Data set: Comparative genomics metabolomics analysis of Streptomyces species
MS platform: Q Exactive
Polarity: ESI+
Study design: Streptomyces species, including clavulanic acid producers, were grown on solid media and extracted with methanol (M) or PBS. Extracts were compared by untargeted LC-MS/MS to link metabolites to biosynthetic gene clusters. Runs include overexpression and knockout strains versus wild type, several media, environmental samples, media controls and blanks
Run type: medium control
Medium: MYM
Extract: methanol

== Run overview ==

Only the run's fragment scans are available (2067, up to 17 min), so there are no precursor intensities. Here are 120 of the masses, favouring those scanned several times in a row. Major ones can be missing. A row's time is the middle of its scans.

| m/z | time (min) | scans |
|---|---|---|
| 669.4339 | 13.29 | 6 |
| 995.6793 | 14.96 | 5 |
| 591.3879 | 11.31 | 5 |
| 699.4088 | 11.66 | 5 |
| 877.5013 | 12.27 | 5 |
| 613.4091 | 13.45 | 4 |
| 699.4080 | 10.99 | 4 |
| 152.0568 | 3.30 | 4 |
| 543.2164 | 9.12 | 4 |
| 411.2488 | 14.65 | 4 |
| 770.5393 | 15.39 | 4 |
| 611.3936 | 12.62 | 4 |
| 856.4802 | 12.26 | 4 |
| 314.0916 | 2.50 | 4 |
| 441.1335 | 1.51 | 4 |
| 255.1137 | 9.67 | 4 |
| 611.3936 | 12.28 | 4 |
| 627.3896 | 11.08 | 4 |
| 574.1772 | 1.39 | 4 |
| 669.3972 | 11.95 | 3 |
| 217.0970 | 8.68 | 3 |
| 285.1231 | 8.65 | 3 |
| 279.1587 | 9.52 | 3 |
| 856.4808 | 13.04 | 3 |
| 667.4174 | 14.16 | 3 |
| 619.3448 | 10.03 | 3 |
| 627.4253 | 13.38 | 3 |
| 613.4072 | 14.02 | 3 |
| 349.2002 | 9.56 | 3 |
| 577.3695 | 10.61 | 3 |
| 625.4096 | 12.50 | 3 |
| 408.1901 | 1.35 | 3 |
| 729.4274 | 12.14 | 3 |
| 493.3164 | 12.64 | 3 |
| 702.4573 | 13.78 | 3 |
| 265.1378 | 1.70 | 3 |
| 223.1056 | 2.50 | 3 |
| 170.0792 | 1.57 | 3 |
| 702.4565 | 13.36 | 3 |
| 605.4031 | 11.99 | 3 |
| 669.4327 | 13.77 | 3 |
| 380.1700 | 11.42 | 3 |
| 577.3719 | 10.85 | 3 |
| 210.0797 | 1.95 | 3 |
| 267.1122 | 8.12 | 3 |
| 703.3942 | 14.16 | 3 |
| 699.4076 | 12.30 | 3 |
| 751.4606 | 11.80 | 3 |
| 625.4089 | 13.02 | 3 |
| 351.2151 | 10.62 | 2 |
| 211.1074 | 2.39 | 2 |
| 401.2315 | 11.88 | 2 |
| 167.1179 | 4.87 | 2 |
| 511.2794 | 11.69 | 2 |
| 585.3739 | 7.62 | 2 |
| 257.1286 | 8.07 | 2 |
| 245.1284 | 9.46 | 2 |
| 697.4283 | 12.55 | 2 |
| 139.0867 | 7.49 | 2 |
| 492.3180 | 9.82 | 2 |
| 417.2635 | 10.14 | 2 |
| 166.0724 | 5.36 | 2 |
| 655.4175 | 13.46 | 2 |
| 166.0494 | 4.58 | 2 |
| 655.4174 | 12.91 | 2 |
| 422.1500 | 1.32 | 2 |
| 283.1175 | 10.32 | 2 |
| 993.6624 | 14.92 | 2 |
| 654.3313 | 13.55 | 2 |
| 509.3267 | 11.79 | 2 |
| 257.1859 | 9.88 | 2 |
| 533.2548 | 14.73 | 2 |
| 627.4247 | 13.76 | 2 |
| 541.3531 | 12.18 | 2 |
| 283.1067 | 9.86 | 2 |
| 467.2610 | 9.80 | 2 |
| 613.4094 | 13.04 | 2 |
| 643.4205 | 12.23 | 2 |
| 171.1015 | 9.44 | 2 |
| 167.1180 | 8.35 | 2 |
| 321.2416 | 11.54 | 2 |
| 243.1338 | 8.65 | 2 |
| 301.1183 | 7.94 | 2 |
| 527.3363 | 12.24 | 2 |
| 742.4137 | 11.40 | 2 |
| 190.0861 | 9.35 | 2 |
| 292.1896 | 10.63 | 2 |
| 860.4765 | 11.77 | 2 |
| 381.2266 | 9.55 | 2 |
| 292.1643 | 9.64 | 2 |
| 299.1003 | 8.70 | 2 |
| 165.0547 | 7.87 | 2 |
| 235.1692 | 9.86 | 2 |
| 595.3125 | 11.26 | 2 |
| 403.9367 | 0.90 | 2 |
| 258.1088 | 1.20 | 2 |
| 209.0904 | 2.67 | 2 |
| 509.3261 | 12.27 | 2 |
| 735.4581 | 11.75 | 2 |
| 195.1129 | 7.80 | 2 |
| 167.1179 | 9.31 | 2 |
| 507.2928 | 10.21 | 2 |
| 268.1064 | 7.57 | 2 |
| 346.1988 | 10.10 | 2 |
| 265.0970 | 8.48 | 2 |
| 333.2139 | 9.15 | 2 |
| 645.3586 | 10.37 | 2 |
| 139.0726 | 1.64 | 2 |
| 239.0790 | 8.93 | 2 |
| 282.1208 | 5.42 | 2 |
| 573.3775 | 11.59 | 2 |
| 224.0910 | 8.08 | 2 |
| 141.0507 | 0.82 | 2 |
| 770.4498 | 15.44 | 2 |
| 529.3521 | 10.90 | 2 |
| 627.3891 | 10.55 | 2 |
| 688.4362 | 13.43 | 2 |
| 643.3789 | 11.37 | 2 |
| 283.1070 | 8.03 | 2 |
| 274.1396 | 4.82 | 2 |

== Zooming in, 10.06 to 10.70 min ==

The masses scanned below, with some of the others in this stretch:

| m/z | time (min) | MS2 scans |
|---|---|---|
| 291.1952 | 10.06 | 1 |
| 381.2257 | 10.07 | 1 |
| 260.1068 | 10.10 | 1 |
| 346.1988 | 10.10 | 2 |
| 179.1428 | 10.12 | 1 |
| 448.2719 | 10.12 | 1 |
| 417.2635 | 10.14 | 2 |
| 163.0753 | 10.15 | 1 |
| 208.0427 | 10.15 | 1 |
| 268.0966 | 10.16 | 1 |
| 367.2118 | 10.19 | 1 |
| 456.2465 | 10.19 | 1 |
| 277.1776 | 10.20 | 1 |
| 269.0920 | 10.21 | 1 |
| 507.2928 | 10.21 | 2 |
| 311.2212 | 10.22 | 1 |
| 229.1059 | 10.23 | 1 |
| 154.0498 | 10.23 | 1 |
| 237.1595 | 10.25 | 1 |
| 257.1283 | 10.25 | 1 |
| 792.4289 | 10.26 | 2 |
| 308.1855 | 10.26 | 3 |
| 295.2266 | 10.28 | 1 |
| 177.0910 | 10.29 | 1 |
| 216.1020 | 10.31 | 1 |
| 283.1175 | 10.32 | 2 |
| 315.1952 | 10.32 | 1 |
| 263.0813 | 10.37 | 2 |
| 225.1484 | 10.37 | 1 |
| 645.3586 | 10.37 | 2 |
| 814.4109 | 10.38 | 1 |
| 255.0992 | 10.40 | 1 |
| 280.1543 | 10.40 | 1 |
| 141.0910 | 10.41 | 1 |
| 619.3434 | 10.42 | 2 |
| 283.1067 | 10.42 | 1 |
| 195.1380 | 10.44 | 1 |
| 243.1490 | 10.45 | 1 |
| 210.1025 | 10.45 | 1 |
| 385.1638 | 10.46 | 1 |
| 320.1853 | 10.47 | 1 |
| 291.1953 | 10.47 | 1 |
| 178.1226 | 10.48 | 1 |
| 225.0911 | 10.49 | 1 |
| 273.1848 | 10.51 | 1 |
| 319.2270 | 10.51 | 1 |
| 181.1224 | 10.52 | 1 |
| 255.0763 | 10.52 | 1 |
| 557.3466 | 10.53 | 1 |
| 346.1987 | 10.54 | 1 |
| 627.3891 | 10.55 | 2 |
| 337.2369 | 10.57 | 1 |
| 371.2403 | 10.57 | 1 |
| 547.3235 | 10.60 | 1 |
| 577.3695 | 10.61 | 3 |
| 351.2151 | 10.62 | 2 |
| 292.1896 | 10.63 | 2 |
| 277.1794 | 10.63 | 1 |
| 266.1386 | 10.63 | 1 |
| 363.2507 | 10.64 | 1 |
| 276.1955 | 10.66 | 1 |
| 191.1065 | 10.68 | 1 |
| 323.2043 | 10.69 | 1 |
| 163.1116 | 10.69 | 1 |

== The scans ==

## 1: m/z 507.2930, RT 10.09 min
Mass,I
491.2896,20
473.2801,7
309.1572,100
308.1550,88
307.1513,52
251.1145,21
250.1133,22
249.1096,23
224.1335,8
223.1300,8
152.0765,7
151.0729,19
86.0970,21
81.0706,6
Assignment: Low-mass fragments fit 86.0970 C5H12N+, 81.0706 C6H9+. Possible markers: 86.0970 (leucine or isoleucine immonium).

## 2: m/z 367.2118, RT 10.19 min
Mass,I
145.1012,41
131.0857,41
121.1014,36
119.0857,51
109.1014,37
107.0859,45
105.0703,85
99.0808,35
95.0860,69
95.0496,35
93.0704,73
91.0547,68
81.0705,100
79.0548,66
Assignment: Low-mass fragments fit 145.1012 C11H13+, 131.0857 C10H11+, 121.1014 C9H13+, 119.0857 C9H11+, 109.1014 C8H13+, 107.0859 C8H11+, 105.0703 C8H9+, 99.0808 C6H11O+, 95.0860 C7H11+, 95.0496 C6H7O+, 93.0704 C7H9+, 91.0547 C7H7+, 81.0705 C6H9+, 79.0548 C6H7+. Possible markers: 91.0547 (benzyl or tropylium).

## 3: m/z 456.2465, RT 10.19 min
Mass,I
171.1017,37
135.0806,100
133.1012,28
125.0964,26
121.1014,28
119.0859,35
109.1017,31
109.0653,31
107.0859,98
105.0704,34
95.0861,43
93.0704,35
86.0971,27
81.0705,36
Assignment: Low-mass fragments fit 171.1017 C9H15O3+, 135.0806 C9H11O+, 133.1012 C10H13+, 125.0964 C8H13O+, 121.1014 C9H13+, 119.0859 C9H11+, 109.1017 C8H13+, 109.0653 C7H9O+, 107.0859 C8H11+, 105.0704 C8H9+, 95.0861 C7H11+, 93.0704 C7H9+, 86.0971 C5H12N+, 81.0705 C6H9+. Possible markers: 86.0971 (leucine or isoleucine immonium).

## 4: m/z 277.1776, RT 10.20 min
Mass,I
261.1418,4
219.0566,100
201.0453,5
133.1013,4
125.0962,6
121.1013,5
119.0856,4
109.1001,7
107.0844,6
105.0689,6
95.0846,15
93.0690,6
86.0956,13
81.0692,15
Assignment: Low-mass fragments fit 125.0962 C8H13O+, 121.1013 C9H13+.

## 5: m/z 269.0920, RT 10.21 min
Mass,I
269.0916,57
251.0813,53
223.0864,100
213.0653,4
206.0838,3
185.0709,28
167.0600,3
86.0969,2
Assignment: [M+H]+ of C15H12N2O3; best candidate, uncertain: 4-oxo-4-(9H-pyrido[3,4-b]indol-1-yl)butanoic acid, O=C(O)CCC(=O)c1nccc2c1[nH]c1ccccc12. Estimated probability 0.54.
Fragment ions: m/z 185.0709 C11H9N2O+ (loss of C4H4O2); m/z 223.0864 C14H11N2O+ (loss of CH2O2); m/z 251.0813 C15H11N2O2+ (loss of H2O); m/z 269.0916 C15H13N2O3+ (precursor)
Candidates for C15H12N2O3 [M+H]+, with the chance of each: 54% 4-oxo-4-(9H-pyrido[3,4-b]indol-1-yl)butanoic acid, O=C(O)CCC(=O)c1nccc2c1[nH]c1ccccc12; 46% none of these

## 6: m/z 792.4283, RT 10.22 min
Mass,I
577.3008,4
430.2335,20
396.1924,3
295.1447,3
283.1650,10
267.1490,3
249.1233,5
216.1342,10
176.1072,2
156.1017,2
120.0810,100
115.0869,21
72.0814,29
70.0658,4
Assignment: Ion formula probably C41H58N7O9+. Estimated probability 0.79.
Fragment ions: m/z 72.0814 C4H10N+; m/z 115.0869 C5H11N2O+; m/z 120.0810 C8H10N+; m/z 216.1342 C9H18N3O3+; m/z 249.1233 C13H17N2O3+; m/z 283.1650 C14H23N2O4+; m/z 430.2335 C23H32N3O5+

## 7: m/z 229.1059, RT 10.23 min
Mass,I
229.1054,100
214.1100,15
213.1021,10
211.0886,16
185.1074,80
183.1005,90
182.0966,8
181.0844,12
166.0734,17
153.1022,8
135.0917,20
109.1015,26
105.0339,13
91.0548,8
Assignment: Precursor loses CH2O2 to 183.1005. Low-mass fragments fit 153.1022 C8H13N2O+, 135.0917 C8H11N2+, 109.1015 C8H13+, 91.0548 C7H7+.

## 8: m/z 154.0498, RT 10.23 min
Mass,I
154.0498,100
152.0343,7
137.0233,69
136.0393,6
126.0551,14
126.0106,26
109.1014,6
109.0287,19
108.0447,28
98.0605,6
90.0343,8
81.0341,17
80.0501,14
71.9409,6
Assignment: Likely formula C7H7NO3 ([M+H]+, ion C7H8NO3+). Estimated probability 0.74.
Fragment ions: m/z 80.0501 C5H6N+ (loss of C2H2O3); m/z 81.0341 C5H5O+ (loss of C2H3NO2); m/z 90.0343 C6H4N+ (loss of CH2O2 + H2O); m/z 98.0605 C5H8NO+ (loss of C2O2); m/z 108.0447 C6H6NO+ (loss of CH2O2); m/z 109.0287 C6H5O2+ (loss of CH3NO); m/z 126.0551 C6H8NO2+ (loss of CO); m/z 136.0393 C7H6NO2+ (loss of H2O); m/z 137.0233 C7H5O3+ (loss of NH3); m/z 154.0498 C7H8NO3+ (precursor)

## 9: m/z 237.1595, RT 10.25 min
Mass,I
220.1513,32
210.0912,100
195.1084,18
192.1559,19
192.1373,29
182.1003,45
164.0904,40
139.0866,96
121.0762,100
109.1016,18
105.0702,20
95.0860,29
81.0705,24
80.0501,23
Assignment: Precursor loses CH3NO to 192.1373. Low-mass fragments fit 139.0866 C7H11N2O+, 121.0762 C7H9N2+, 109.1016 C8H13+, 105.0702 C8H9+, 95.0860 C7H11+, 81.0705 C6H9+, 80.0501 C5H6N+.

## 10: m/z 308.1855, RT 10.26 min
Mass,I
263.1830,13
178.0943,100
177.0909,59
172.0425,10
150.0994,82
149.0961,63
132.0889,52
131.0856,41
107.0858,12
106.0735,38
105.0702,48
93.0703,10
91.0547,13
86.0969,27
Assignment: Ion formula C17H26NO4+; adduct and structure open. Some main peaks are unassigned, so the spectrum may be mixed.

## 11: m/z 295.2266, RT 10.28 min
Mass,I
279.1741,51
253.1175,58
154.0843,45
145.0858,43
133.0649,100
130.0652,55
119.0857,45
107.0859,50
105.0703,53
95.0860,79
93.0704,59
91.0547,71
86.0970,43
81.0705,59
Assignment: Low-mass fragments fit 145.0858 C7H13O3+, 119.0857 C9H11+, 107.0859 C8H11+, 105.0703 C8H9+, 95.0860 C7H11+, 93.0704 C7H9+, 91.0547 C7H7+, 86.0970 C5H12N+, 81.0705 C6H9+. Possible markers: 91.0547 (benzyl or tropylium), 86.0970 (leucine or isoleucine immonium).

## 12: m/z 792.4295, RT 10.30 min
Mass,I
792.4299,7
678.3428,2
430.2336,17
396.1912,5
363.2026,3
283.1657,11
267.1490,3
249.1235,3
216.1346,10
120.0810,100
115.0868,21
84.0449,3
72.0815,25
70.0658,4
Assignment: Ion formula probably C41H58N7O9+. Estimated probability 0.79.
Fragment ions: m/z 70.0658 C4H8N+; m/z 72.0815 C4H10N+; m/z 115.0868 C5H11N2O+; m/z 120.0810 C8H10N+; m/z 216.1346 C9H18N3O3+; m/z 283.1657 C14H23N2O4+; m/z 430.2336 C23H32N3O5+; m/z 792.4299 C41H58N7O9+ (precursor)

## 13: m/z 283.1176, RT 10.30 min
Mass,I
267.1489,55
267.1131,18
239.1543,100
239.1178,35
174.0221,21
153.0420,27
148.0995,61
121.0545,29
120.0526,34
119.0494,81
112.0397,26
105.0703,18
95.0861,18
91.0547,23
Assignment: Ion formula C14H19O6+; adduct and structure open. A better scan would help confirm this. Some main peaks are unassigned, so the spectrum may be mixed.

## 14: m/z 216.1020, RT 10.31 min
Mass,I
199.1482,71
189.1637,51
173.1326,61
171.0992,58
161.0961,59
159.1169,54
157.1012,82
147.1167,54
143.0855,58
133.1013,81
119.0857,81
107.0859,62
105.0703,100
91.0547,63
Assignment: Ion formula probably C13H14NO2+. May be an in-source fragment. Estimated probability 0.86.
Fragment ions: m/z 91.0547 C7H7+; m/z 105.0703 C8H9+; m/z 107.0859 C8H11+; m/z 119.0857 C9H11+ (loss of C4H3NO2); m/z 133.1013 C10H13+ (loss of C3HNO2); m/z 143.0855 C11H11+ (loss of C2H3NO2); m/z 157.1012 C12H13+ (loss of CHNO2); m/z 161.0961 C11H13O+ (loss of C2HNO)

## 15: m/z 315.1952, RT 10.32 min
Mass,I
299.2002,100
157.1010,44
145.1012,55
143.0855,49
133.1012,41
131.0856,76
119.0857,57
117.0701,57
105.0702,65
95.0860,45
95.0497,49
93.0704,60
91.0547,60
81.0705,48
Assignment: Ion formula C20H27O3+; adduct and structure open. Estimated probability 0.99.
Fragment ions: m/z 81.0705 C6H9+; m/z 91.0547 C7H7+; m/z 93.0704 C7H9+; m/z 95.0497 C6H7O+; m/z 95.0860 C7H11+; m/z 105.0702 C8H9+; m/z 117.0701 C9H9+; m/z 119.0857 C9H11+; m/z 131.0856 C10H11+; m/z 133.1012 C10H13+; m/z 143.0855 C11H11+; m/z 145.1012 C11H13+; m/z 157.1010 C12H13+

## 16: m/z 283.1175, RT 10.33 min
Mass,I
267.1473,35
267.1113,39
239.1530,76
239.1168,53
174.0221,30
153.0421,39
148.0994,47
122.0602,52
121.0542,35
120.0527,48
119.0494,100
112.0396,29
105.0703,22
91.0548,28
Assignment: Ion formula C14H19O6+; adduct and structure open. A better scan would help confirm this. Some main peaks are unassigned, so the spectrum may be mixed.

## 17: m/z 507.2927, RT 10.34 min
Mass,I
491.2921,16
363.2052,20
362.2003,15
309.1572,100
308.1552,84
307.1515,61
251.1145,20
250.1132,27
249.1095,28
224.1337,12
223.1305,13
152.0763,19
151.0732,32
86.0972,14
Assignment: Low-mass fragments fit 86.0972 C5H12N+.

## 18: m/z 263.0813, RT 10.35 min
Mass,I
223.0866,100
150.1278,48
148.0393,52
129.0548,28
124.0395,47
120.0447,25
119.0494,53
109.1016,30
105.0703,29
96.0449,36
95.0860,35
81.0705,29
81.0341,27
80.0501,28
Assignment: Formula candidates: C16H11N2O2+ 0.54. Assuming C16H11N2O2+: fragments: 148.0393 C8H6NO2+, 124.0395 C6H6NO2+, 120.0447 C7H6NO+, 119.0494 C8H7O+, 81.0341 C5H5O+.

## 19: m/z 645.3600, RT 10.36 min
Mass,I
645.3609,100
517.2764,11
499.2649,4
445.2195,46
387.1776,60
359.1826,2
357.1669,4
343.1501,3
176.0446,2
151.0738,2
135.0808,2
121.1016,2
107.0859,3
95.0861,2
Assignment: Low-mass fragments fit 107.0859 C8H11+. Formula candidates: C31H53N2O12+ 0.14.

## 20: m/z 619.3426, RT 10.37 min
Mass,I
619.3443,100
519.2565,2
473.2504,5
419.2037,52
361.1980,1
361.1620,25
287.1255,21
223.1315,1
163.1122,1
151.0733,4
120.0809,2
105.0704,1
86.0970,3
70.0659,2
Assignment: Likely formula C32H52O10 ([M+Na]+, ion C32H52NaO10+). Estimated probability 0.89.
Fragment ions: m/z 151.0733 C7H12NaO2+; m/z 287.1255 C15H20NaO4+; m/z 361.1620 C18H26NaO6+; m/z 419.2037 C21H32NaO7+; m/z 473.2504 C25H38NaO7+; m/z 619.3443 C32H52NaO10+ (precursor)

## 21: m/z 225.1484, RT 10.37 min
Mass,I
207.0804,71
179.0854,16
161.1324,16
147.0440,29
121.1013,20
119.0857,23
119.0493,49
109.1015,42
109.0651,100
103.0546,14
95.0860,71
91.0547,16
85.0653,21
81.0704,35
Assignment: Likely formula C13H20O3 ([M+H]+, ion C13H21O3+). Estimated probability 0.74.
Fragment ions: m/z 81.0704 C6H9+; m/z 85.0653 C5H9O+; m/z 91.0547 C7H7+; m/z 95.0860 C7H11+; m/z 103.0546 C8H7+; m/z 109.0651 C7H9O+; m/z 109.1015 C8H13+; m/z 119.0493 C8H7O+; m/z 119.0857 C9H11+; m/z 121.1013 C9H13+; m/z 161.1324 C12H17+ (loss of CH2O2 + H2O)

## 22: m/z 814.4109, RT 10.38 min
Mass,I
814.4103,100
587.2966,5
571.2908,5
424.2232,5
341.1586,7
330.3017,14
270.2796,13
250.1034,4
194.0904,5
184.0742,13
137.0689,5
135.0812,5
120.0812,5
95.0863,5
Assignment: Low-mass fragments fit 135.0812 C9H11O+, 120.0812 C8H10N+, 95.0863 C7H11+. Possible markers: 120.0812 (phenylalanine immonium).

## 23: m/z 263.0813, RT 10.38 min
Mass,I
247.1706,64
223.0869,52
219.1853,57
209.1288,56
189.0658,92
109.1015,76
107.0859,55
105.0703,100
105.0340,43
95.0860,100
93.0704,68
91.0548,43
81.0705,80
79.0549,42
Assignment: Low-mass fragments fit 109.1015 C8H13+, 107.0859 C8H11+, 105.0703 C8H9+, 95.0860 C7H11+, 93.0704 C7H9+, 91.0548 C7H7+, 81.0705 C6H9+, 79.0549 C6H7+. Possible markers: 91.0548 (benzyl or tropylium). Formula candidates: C16H11N2O2+ 0.49.

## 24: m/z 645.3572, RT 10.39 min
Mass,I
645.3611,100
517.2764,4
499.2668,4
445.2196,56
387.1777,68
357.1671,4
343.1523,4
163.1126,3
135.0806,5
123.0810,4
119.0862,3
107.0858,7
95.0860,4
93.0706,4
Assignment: Low-mass fragments fit 135.0806 C9H11O+, 123.0810 C8H11O+, 119.0862 C9H11+, 107.0858 C8H11+, 95.0860 C7H11+, 93.0706 C7H9+.

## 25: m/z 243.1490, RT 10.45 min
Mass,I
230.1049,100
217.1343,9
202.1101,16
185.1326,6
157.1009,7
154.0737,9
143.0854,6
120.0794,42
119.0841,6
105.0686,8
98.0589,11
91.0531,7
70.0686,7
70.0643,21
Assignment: Ion formula probably C15H19N2O+. This ion alone may not settle the call. Some main peaks are unassigned, so the spectrum may be mixed.

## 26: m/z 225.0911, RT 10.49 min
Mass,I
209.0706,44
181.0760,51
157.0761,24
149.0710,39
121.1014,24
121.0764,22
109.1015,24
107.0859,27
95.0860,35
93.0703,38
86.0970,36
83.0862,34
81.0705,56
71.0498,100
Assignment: Low-mass fragments fit 157.0761 C10H9N2+, 121.0764 C7H9N2+, 95.0860 C7H11+, 93.0703 C7H9+, 86.0970 C5H12N+, 83.0862 C6H11+, 81.0705 C6H9+, 71.0498 C4H7O+. Possible markers: 86.0970 (leucine or isoleucine immonium).

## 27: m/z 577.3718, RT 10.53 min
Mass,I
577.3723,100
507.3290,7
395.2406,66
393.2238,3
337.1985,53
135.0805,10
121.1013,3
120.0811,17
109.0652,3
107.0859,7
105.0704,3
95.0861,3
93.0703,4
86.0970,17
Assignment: Low-mass fragments fit 135.0805 C9H11O+, 120.0811 C8H10N+, 107.0859 C8H11+, 93.0703 C7H9+, 86.0970 C5H12N+. Possible markers: 120.0811 (phenylalanine immonium), 86.0970 (leucine or isoleucine immonium).

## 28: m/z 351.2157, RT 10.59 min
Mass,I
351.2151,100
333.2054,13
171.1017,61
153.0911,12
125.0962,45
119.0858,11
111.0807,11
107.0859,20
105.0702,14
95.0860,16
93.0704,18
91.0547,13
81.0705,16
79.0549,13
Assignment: Likely formula C20H30O5 ([M+H]+, ion C20H31O5+). Estimated probability 0.75.
Fragment ions: m/z 79.0549 C6H7+; m/z 81.0705 C6H9+; m/z 91.0547 C7H7+; m/z 93.0704 C7H9+; m/z 95.0860 C7H11+; m/z 105.0702 C8H9+; m/z 107.0859 C8H11+; m/z 111.0807 C7H11O+; m/z 119.0858 C9H11+; m/z 125.0962 C8H13O+; m/z 153.0911 C9H13O2+; m/z 171.1017 C9H15O3+; m/z 333.2054 C20H29O4+ (loss of H2O); m/z 351.2151 C20H31O5+ (precursor)

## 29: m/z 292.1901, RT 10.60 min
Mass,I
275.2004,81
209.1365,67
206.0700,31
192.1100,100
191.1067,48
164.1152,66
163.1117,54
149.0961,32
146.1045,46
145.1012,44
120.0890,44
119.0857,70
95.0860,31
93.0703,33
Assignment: Likely formula C17H25NO3 ([M+H]+, ion C17H26NO3+). A better scan would help confirm this. Estimated probability 0.79.
Fragment ions: m/z 93.0703 C7H9+; m/z 95.0860 C7H11+; m/z 119.0857 C9H11+; m/z 145.1012 C11H13+; m/z 149.0961 C10H13O+; m/z 163.1117 C11H15O+; m/z 191.1067 C12H15O2+

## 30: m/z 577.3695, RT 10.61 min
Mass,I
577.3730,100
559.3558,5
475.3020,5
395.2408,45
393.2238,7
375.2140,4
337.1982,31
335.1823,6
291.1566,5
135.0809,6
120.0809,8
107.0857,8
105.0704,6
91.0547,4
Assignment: Formula candidates: C28H53N2O10+ 0.79. If right, neutral C28H52N2O10, [M+H]+. Assuming C28H53N2O10+: assigned product ions: 475.3020 C23H43N2O8+, 395.2408 C17H35N2O8+, 393.2238 C17H33N2O8+, 375.2140 C17H31N2O7+, 337.1982 C14H29N2O7+, 335.1823 C14H27N2O7+, 135.0809 C9H11O+, 120.0809 C8H10N+, 107.0857 C8H11+, 105.0704 C8H9+, 91.0547 C7H7+.

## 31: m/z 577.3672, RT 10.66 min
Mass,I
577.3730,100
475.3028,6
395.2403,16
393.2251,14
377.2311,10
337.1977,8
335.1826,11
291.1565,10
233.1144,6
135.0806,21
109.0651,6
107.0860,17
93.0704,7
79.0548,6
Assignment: Low-mass fragments fit 135.0806 C9H11O+, 109.0651 C7H9O+, 107.0860 C8H11+, 93.0704 C7H9+, 79.0548 C6H7+.

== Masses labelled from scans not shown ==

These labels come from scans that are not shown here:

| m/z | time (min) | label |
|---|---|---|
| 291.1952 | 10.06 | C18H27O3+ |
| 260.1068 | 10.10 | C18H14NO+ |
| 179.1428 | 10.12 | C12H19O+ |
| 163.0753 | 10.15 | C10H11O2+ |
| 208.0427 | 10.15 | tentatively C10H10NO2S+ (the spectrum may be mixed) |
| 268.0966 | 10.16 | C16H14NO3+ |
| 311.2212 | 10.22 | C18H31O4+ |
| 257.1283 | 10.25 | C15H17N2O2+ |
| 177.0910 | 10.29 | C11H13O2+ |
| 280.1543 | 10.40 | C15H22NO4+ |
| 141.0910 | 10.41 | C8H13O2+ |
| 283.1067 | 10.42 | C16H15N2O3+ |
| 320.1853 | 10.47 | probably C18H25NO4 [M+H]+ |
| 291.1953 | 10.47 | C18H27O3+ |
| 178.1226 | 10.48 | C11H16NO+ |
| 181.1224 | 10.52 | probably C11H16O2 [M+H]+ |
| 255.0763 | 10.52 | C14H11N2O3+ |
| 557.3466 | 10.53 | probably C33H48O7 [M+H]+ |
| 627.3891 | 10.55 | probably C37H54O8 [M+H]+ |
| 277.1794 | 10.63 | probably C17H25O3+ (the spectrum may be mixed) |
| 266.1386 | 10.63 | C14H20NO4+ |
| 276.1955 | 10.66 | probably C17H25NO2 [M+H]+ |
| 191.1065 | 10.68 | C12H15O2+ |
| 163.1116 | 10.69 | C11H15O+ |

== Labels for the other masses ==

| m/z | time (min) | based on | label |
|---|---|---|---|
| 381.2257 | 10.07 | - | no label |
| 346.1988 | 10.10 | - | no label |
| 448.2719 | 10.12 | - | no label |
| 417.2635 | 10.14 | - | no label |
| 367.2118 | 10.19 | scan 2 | no label |
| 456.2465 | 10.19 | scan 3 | no label |
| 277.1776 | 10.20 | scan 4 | no label |
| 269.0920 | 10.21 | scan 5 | tentatively 4-oxo-4-(9H-pyrido[3,4-b]indol-1-yl)butanoic acid, C15H12N2O3 [M+H]+ |
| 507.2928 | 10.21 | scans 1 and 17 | no label |
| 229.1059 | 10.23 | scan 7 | no label |
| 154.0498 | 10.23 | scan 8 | probably C7H7NO3 [M+H]+ |
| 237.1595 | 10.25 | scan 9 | no label |
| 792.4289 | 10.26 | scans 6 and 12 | tentatively C41H58N7O9+ |
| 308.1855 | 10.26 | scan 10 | probably C17H26NO4+ (the spectrum may be mixed) |
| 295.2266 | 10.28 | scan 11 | no label |
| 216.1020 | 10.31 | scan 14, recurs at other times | tentatively C13H14NO2+ (perhaps background, or a peak's tail) |
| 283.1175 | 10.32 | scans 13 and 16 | probably C14H19O6+ (the spectrum may be mixed) |
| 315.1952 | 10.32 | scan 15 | C20H27O3+ |
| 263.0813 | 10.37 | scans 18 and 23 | no label |
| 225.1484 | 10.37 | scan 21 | probably C13H20O3 [M+H]+ |
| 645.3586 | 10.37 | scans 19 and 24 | no label |
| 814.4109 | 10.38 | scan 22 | no label |
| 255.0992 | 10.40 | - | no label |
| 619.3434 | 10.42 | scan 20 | probably C32H52O10 [M+Na]+ |
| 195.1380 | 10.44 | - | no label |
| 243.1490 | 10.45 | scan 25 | tentatively C15H19N2O+ (the spectrum may be mixed) |
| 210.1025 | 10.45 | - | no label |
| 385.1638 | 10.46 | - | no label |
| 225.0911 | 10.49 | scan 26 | no label |
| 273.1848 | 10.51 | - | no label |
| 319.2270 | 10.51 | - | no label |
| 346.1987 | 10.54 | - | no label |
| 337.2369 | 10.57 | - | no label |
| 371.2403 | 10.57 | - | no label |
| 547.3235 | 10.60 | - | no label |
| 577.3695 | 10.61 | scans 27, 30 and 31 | no label |
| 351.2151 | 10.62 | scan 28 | probably C20H30O5 [M+H]+ |
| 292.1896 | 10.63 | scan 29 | probably C17H25NO3 [M+H]+ |
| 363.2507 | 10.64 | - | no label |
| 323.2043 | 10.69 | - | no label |